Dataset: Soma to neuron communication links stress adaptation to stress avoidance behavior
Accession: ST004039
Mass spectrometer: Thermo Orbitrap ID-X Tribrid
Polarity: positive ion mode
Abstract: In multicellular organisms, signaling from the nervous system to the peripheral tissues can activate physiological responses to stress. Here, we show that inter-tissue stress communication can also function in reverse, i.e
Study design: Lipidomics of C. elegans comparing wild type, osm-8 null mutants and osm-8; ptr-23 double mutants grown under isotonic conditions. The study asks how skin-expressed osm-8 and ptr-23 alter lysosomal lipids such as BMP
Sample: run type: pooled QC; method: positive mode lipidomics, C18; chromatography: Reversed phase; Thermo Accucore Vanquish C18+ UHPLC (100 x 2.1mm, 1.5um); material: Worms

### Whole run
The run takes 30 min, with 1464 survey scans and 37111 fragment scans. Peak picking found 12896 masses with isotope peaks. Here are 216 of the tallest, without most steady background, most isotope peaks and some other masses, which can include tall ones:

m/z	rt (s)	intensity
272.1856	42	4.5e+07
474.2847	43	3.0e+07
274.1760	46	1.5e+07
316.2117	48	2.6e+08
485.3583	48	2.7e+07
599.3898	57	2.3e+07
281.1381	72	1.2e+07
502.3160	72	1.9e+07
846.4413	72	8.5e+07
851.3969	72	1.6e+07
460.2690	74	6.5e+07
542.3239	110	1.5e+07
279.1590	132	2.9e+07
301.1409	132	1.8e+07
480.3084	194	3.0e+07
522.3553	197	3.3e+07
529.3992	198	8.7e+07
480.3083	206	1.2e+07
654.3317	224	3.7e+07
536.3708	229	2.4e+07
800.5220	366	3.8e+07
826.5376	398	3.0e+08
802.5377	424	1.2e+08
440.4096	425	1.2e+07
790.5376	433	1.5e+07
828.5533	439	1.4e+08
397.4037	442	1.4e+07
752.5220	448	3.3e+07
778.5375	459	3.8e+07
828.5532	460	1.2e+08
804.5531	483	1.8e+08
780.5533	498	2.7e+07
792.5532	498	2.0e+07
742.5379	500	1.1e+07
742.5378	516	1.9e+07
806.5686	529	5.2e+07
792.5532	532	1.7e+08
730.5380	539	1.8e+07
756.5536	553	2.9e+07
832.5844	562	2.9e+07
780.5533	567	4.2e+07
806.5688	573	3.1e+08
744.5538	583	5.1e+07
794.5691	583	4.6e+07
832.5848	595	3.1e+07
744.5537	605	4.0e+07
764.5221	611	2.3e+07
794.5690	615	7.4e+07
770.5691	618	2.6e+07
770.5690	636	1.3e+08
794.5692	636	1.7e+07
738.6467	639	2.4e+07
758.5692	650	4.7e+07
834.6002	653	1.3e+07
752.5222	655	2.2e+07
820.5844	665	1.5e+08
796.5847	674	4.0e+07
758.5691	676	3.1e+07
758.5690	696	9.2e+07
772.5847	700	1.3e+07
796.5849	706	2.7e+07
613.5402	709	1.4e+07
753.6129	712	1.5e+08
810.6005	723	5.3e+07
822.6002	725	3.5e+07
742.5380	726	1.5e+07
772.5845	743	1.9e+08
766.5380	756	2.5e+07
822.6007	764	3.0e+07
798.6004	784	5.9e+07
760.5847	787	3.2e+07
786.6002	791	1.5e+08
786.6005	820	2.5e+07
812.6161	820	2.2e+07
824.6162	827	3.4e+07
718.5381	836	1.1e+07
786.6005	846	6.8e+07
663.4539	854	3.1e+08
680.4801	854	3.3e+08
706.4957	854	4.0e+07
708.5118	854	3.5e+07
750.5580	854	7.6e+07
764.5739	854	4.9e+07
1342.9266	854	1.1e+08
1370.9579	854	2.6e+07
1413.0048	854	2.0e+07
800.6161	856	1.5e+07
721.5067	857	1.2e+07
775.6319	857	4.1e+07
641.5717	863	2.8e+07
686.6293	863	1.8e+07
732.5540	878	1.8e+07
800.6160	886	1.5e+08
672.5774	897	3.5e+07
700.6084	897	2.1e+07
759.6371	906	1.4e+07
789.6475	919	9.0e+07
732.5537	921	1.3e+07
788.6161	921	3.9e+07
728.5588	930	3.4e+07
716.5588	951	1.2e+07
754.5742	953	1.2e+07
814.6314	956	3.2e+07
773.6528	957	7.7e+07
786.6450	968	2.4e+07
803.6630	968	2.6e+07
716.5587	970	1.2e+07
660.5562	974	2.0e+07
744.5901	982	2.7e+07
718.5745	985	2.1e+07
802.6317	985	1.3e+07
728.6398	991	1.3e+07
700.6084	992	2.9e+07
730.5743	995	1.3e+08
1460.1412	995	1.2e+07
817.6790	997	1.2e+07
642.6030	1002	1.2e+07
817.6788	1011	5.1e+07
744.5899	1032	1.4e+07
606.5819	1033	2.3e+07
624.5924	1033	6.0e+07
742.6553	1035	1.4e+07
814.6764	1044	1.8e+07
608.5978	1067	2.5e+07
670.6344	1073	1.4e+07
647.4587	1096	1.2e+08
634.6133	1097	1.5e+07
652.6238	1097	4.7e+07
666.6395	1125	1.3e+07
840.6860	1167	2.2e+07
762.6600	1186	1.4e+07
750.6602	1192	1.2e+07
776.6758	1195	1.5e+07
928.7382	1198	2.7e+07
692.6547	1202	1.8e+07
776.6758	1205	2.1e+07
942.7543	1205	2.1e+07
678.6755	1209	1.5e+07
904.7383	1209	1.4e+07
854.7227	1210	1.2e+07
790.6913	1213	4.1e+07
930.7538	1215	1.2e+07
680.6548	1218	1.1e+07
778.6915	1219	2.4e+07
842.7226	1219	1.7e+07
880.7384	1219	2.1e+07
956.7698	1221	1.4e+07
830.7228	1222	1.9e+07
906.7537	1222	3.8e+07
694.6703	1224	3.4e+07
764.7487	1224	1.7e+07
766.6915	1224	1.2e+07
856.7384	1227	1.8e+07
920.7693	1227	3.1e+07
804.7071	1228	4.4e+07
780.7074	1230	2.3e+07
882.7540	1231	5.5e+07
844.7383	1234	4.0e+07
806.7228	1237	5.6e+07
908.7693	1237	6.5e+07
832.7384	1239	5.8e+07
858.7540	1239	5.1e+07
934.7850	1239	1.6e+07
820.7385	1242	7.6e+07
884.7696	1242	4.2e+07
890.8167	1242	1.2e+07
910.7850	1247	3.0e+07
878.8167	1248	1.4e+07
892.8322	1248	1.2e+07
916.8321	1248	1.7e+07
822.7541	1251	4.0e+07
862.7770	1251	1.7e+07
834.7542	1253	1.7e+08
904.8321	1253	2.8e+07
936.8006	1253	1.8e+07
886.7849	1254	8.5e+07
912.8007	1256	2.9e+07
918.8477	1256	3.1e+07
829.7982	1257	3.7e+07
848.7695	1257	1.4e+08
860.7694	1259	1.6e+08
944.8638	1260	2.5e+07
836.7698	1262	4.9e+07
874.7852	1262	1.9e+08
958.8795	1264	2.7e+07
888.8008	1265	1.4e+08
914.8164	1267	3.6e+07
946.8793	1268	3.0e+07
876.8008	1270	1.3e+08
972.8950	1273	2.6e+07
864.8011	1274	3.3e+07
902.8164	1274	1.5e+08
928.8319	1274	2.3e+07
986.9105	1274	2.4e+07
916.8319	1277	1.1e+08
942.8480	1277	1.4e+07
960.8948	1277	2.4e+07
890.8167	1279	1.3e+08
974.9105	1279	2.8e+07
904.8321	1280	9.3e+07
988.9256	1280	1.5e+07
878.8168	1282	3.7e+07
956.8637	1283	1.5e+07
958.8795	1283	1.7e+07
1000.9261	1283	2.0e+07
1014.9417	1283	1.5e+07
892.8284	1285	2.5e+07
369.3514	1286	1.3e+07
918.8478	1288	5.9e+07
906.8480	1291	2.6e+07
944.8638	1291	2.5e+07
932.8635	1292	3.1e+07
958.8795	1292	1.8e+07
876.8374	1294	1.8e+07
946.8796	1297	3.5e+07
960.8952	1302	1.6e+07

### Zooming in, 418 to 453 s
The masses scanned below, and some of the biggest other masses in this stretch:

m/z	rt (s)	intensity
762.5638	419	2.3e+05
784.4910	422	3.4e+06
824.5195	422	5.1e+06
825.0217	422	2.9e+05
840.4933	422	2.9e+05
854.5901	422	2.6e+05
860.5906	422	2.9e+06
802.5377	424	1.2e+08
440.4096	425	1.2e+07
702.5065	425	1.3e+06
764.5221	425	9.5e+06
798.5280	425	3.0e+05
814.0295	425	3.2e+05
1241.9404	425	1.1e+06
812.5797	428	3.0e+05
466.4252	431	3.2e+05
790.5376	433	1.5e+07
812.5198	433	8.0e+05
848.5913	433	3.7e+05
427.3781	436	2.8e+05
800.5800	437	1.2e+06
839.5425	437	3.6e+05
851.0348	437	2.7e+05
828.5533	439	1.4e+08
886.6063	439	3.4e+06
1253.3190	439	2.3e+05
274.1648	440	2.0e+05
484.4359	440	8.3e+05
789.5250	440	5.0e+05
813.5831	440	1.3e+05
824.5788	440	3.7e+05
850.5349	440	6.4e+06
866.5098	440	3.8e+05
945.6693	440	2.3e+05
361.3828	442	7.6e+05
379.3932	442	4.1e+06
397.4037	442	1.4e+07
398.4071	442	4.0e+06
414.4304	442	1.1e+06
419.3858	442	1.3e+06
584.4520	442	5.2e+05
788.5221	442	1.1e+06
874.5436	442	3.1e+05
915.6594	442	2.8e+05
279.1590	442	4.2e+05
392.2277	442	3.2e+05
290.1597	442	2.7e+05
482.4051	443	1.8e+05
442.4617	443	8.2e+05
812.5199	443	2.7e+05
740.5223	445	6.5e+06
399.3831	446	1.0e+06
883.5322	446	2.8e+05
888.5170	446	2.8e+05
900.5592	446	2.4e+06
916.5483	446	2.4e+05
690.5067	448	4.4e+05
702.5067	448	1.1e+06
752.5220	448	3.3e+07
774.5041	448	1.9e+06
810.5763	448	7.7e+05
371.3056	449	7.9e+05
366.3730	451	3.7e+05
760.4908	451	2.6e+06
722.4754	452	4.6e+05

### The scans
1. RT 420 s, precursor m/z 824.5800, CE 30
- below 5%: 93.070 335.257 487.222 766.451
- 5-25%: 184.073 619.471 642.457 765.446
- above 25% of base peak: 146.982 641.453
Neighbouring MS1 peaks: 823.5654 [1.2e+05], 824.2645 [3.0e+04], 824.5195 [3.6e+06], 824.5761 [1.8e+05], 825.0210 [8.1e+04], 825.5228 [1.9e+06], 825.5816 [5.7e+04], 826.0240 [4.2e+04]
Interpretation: Likely the lipid PC 38:5;O (C46H82NO9P, [M+H]+). This scan alone may not settle the call. The spectrum may be mixed.

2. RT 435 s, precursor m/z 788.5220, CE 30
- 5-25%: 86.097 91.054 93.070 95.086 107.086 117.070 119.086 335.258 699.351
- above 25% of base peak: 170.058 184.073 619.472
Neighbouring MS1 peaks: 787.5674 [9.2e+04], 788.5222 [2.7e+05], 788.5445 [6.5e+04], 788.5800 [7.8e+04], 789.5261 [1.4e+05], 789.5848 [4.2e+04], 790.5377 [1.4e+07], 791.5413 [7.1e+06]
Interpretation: Tentative composition C45H75NO8P+. Class: Glycerophospholipids.

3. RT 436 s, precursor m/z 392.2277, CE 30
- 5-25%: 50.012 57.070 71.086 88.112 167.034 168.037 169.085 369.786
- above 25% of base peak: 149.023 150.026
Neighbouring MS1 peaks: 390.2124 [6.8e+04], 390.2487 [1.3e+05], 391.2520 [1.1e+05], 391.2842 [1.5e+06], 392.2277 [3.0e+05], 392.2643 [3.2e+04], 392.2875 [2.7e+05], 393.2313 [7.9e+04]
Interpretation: Tentative composition C18H34NO8+. This spectrum alone may not be enough to confirm it. The spectrum may be mixed.

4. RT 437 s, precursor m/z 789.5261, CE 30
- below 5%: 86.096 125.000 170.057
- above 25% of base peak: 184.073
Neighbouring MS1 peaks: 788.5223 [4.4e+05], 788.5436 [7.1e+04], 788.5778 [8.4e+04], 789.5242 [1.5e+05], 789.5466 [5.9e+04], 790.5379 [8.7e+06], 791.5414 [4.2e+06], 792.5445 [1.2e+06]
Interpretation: Tentative composition C45H75NO8P+. Class: Glycerophospholipids. What was isolated is the M+1 isotope of that ion.

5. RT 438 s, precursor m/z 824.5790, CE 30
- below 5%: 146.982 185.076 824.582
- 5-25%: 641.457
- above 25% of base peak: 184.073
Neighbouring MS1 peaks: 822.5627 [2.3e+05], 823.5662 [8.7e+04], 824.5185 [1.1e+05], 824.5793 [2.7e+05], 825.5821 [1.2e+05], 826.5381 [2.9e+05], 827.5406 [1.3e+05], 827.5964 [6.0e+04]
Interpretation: Likely the lipid PC 38:5;O (C46H82NO9P, [M+H]+).

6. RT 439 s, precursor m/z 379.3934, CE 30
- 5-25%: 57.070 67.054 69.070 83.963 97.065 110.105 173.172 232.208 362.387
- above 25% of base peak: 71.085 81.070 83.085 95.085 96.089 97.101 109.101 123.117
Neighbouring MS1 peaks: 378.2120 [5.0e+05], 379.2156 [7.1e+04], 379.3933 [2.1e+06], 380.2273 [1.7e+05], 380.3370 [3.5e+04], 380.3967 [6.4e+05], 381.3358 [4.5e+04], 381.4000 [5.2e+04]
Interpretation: Tentative composition C26H51O+.

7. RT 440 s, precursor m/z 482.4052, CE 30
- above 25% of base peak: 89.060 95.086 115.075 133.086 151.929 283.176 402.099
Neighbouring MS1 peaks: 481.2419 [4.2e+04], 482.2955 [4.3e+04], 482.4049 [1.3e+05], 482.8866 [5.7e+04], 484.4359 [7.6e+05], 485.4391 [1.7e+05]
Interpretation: Likely formula C25H52O7 ([M+NH4]+, ion C25H56NO7+). Class: Organooxygen compounds. This scan alone may not settle the call.

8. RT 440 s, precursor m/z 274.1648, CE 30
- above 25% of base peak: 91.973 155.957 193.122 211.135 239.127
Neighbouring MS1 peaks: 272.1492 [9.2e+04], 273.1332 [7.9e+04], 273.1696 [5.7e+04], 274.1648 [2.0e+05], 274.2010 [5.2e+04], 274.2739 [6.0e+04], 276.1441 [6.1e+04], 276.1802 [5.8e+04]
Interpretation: Tentative composition C13H24NO5+.

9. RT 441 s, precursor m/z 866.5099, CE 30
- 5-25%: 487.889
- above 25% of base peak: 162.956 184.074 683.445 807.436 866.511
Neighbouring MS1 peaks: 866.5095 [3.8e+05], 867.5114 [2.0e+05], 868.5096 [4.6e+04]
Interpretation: Likely the lipid PC 40:9 (C48H78NO8P, [M+K]+). This ion alone may not settle the call.

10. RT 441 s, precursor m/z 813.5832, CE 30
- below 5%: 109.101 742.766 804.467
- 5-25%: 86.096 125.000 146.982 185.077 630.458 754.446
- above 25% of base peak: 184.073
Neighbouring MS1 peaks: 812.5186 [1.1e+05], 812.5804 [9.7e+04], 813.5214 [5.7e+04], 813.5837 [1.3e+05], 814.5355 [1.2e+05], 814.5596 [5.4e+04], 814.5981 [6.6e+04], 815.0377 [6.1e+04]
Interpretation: Tentative composition C45H83NO9P+.

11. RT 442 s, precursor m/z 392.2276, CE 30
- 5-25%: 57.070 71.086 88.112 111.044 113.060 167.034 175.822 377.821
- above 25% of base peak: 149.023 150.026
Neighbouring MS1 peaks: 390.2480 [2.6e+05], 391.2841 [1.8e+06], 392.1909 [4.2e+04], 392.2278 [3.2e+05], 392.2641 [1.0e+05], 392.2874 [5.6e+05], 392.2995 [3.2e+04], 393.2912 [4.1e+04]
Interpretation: Tentative composition C18H34NO8+. This spectrum alone may not be enough to confirm it. The spectrum may be mixed.

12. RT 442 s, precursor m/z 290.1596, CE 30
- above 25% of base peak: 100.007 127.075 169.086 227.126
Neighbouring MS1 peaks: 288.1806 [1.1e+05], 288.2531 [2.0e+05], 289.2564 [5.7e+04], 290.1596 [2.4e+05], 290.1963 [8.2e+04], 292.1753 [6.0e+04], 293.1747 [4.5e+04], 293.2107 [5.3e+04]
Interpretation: Tentative composition C13H24NO6+.
Structure candidates for C13H23NO6 [M+H]+, most likely first:
- diethyl 2-[(2S)-4-methyl-1-nitropentan-2-yl]propanedioate, CCOC(=O)C(C(=O)OCC)C(CC(C)C)C[N+](=O)[O-]: 0.18
- other: 0.82

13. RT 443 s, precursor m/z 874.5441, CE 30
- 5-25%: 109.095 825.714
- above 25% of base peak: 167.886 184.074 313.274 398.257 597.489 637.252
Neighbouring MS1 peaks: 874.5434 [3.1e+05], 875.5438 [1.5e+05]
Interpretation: Formula only (level 4): ion C45H81NO13P+; adduct uncertain.

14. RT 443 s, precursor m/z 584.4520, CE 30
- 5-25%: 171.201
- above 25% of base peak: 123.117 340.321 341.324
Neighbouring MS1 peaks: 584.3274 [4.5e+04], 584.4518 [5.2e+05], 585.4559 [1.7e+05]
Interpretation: The ion is C33H62NO7+. This scan alone may not settle the call.

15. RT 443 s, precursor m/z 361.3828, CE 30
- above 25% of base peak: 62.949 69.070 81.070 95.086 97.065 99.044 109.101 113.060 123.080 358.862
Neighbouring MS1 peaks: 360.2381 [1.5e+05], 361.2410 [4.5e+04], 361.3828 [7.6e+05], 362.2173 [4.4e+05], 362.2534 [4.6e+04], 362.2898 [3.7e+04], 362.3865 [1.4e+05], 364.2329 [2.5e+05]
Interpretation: Tentative composition C26H49+. This scan alone may not settle the call. Some main peaks are unassigned, so the spectrum may be mixed.

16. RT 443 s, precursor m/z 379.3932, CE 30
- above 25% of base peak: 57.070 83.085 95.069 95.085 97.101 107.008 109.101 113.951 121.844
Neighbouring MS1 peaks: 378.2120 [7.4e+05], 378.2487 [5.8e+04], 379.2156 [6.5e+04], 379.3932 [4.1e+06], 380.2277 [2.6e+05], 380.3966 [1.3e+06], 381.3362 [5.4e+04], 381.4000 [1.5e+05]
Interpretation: The ion is C26H51O+. This scan alone may not settle the call.
Structure candidates for C26H50O [M+H]+, most likely first:
- hexacos-3-en-2-one, CCCCCCCCCCCCCCCCCCCCCCC=CC(C)=O: 0.34
- other: 0.66

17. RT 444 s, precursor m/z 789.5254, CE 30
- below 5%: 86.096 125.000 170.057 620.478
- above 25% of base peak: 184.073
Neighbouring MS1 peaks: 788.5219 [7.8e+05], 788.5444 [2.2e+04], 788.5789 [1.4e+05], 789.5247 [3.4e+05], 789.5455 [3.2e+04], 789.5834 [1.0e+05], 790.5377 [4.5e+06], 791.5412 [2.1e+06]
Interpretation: Tentative composition C45H75NO8P+. Class: Glycerophospholipids. What was isolated is the M+1 isotope of that ion.

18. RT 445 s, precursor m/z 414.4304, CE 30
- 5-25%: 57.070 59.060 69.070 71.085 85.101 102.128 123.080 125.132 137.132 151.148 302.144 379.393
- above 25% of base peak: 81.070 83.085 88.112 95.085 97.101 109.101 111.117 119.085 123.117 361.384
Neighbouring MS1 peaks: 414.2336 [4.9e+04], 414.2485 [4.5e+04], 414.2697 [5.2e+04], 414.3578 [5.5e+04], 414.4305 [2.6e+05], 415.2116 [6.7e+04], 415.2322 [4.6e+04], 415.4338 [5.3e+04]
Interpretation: Tentative composition C26H56NO2+. The spectrum may be mixed.

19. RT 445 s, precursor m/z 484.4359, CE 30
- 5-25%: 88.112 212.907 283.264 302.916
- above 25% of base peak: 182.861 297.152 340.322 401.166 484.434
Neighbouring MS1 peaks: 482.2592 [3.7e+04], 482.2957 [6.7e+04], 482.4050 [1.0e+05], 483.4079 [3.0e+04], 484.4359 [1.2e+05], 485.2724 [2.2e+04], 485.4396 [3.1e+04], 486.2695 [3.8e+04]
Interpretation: Tentative composition C29H58NO4+.

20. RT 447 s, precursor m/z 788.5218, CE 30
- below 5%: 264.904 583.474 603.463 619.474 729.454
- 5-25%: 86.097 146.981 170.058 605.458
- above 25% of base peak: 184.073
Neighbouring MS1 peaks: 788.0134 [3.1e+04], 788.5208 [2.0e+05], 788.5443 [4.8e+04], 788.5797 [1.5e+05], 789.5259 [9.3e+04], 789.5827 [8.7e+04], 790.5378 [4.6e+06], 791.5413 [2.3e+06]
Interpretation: Tentative composition C45H75NO8P+. Class: Glycerophospholipids. The spectrum may be mixed.

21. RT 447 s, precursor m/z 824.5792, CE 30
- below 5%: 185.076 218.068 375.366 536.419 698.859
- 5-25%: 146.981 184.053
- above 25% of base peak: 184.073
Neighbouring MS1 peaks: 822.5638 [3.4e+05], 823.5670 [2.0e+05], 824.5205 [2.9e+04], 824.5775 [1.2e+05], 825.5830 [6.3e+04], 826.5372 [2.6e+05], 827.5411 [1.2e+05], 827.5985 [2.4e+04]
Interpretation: Likely the lipid PC 38:5;O (C46H82NO9P, [M+H]+).

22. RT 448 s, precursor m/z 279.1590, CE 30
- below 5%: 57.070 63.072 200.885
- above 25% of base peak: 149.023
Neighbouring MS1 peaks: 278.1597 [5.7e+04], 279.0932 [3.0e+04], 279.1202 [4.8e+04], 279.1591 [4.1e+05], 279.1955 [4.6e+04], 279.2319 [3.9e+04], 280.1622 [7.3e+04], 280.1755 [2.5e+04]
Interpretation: Likely formula C16H22O4 ([M+H]+, ion C16H23O4+).
Structure candidates for C16H22O4 [M+H]+, most likely first:
- Dibutyl phthalate, CCCCOC(=O)c1ccccc1C(=O)OCCCC: 0.28
- Diisobutyl phthalate, CC(C)COC(=O)c1ccccc1C(=O)OCC(C)C: 0.18
- Octyl hydrogen phthalate, CCCCCCCCOC(=O)c1ccccc1C(=O)O: 0.04
- other: 0.50

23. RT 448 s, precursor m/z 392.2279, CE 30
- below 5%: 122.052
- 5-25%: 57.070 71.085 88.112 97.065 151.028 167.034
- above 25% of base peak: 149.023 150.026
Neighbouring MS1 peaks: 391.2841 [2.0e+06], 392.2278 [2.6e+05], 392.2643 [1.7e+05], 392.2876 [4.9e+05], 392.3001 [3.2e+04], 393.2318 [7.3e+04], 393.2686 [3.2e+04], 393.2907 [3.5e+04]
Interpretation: Tentative composition C18H34NO8+. This spectrum alone may not be enough to confirm it. The spectrum may be mixed.

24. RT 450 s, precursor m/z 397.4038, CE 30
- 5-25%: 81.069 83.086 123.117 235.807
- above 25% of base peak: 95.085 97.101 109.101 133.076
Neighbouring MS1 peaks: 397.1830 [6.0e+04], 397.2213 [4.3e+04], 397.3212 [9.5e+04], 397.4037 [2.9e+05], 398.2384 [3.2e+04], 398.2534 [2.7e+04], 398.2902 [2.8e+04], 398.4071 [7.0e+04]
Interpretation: Appears at about the same time as scan 18, and together they fit one molecule, C26H52O2, as [M+NH4]+ there and [M+H]+ here. That would make the ion C26H53O2+.

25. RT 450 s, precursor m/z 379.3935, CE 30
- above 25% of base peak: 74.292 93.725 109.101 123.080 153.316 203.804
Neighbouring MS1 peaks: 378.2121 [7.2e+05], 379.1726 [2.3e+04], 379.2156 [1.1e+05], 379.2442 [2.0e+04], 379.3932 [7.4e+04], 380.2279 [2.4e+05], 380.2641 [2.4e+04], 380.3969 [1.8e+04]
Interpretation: Comes out with scan 18, and the two masses fit one molecule, C26H52O2, as [M+NH4]+ there and [M+H-H2O]+ here. So this ion is probably C26H51O+.

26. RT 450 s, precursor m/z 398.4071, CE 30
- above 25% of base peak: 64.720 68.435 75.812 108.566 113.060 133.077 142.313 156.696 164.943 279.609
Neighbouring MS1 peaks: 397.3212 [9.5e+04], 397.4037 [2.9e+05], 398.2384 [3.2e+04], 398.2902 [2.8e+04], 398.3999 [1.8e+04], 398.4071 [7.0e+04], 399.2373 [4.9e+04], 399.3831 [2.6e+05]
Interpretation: Tentative composition C26H53O2+. What was isolated is the M+1 isotope of that ion. The spectrum may be mixed.

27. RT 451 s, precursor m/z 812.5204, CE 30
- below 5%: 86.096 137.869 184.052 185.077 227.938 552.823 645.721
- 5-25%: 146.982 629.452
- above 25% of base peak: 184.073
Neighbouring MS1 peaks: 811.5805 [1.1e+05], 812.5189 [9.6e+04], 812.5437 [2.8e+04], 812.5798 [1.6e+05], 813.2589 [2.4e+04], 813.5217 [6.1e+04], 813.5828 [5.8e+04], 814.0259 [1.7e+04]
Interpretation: The ion is C45H76NNaO8P+.

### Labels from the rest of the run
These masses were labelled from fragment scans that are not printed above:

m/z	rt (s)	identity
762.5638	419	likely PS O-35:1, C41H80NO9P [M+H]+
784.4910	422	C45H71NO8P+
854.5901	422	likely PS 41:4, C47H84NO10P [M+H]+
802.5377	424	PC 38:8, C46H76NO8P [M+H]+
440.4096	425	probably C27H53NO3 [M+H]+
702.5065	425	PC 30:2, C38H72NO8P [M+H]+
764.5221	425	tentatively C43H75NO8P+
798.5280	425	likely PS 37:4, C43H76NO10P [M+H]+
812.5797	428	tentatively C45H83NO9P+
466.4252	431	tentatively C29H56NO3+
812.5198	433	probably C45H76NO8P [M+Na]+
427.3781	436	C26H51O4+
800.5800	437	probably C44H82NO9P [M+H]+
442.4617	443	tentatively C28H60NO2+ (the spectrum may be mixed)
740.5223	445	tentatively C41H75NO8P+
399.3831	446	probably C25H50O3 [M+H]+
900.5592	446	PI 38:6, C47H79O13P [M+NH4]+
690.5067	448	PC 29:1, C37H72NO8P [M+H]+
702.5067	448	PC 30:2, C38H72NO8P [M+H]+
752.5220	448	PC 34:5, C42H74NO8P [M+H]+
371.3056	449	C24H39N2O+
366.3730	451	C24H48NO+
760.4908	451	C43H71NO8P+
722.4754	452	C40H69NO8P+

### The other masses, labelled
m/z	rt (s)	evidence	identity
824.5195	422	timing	probably [M+Na]+ of the molecule that gives 802.5377 (PC 38:8)
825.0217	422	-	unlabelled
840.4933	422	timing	probably [M+K]+ of the molecule that gives 802.5377 (PC 38:8)
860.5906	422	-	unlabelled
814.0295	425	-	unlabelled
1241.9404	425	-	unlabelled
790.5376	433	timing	probably [M+H]+ of the molecule that gives 812.5198 (C45H76NO8P)
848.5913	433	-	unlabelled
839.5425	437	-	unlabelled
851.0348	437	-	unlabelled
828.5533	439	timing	probably [M+H]+ of the molecule that gives 866.5098 (likely PC 40:9)
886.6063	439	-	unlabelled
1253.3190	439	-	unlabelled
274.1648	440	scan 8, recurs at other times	tentatively C13H24NO5+ (perhaps background, or a peak's tail)
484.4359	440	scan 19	tentatively C29H58NO4+
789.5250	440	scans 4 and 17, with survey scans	probably an isotope peak of 788.5221
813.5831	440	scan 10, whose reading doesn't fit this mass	unlabelled
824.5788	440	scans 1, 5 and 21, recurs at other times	likely PC 38:5;O, C46H82NO9P [M+H]+ (the spectrum may be mixed) (perhaps background, or a peak's tail)
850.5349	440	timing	probably [M+Na]+ of the molecule that gives 866.5098 (likely PC 40:9)
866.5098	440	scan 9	likely PC 40:9, C48H78NO8P [M+K]+
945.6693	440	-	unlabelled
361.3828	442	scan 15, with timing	probably [M+H-2H2O]+ of the molecule that gives 397.4037 (tentatively C26H52O2)
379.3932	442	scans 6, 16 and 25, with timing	probably [M+H-H2O]+ of the molecule that gives 397.4037 (tentatively C26H52O2)
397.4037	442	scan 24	tentatively C26H53O2+, which with 419.3858, 414.4304, 379.3932 and 361.3828 fits [M+H]+ of C26H52O2
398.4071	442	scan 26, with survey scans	probably an isotope peak of 397.4037
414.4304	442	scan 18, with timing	probably [M+NH4]+ of the molecule that gives 397.4037 (tentatively C26H52O2)
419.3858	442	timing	probably [M+Na]+ of the molecule that gives 397.4037 (tentatively C26H52O2)
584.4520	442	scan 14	probably C33H62NO7+
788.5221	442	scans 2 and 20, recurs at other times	tentatively C45H75NO8P+ (perhaps background, or a peak's tail)
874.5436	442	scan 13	C45H81NO13P+
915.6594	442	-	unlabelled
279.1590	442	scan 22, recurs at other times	probably C16H22O4 [M+H]+ (perhaps background, or a peak's tail)
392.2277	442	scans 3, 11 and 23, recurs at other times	tentatively C18H34NO8+ (the spectrum may be mixed) (perhaps background, or a peak's tail)
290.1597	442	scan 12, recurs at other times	tentatively C13H24NO6+ (perhaps background, or a peak's tail)
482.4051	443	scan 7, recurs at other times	probably C25H52O7 [M+NH4]+ (perhaps background, or a peak's tail)
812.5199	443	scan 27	C45H76NNaO8P+
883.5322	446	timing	probably [M+H]+ of the molecule that gives 900.5592 (PI 38:6)
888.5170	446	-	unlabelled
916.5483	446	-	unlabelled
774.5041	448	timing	probably [M+Na]+ of the molecule that gives 752.5220 (PC 34:5)
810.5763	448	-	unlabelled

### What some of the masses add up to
- At 424 s, 3 masses probably come from one molecule, PC 38:8 (C46H76NO8P): 802.5377 [M+H]+, 824.5195 [M+Na]+ and 840.4933 [M+K]+.
- At 433 s, 2 masses probably come from one molecule, C45H76NO8P: 812.5198 [M+Na]+ and 790.5376 [M+H]+.
- At 440 s, 3 masses probably come from one molecule, likely PC 40:9 (C48H78NO8P): 866.5098 [M+K]+, 828.5533 [M+H]+ and 850.5349 [M+Na]+.
- At 442 s, 5 masses probably come from one molecule, C26H52O2: 397.4037 [M+H]+, 419.3858 [M+Na]+, 414.4304 [M+NH4]+, 379.3932 [M+H-H2O]+ and 361.3828 [M+H-2H2O]+.
- At 446 s, 2 masses probably come from one molecule, PI 38:6 (C47H79O13P): 900.5592 [M+NH4]+ and 883.5322 [M+H]+.
- At 448 s, 2 masses probably come from one molecule, PC 34:5 (C42H74NO8P): 752.5220 [M+H]+ and 774.5041 [M+Na]+.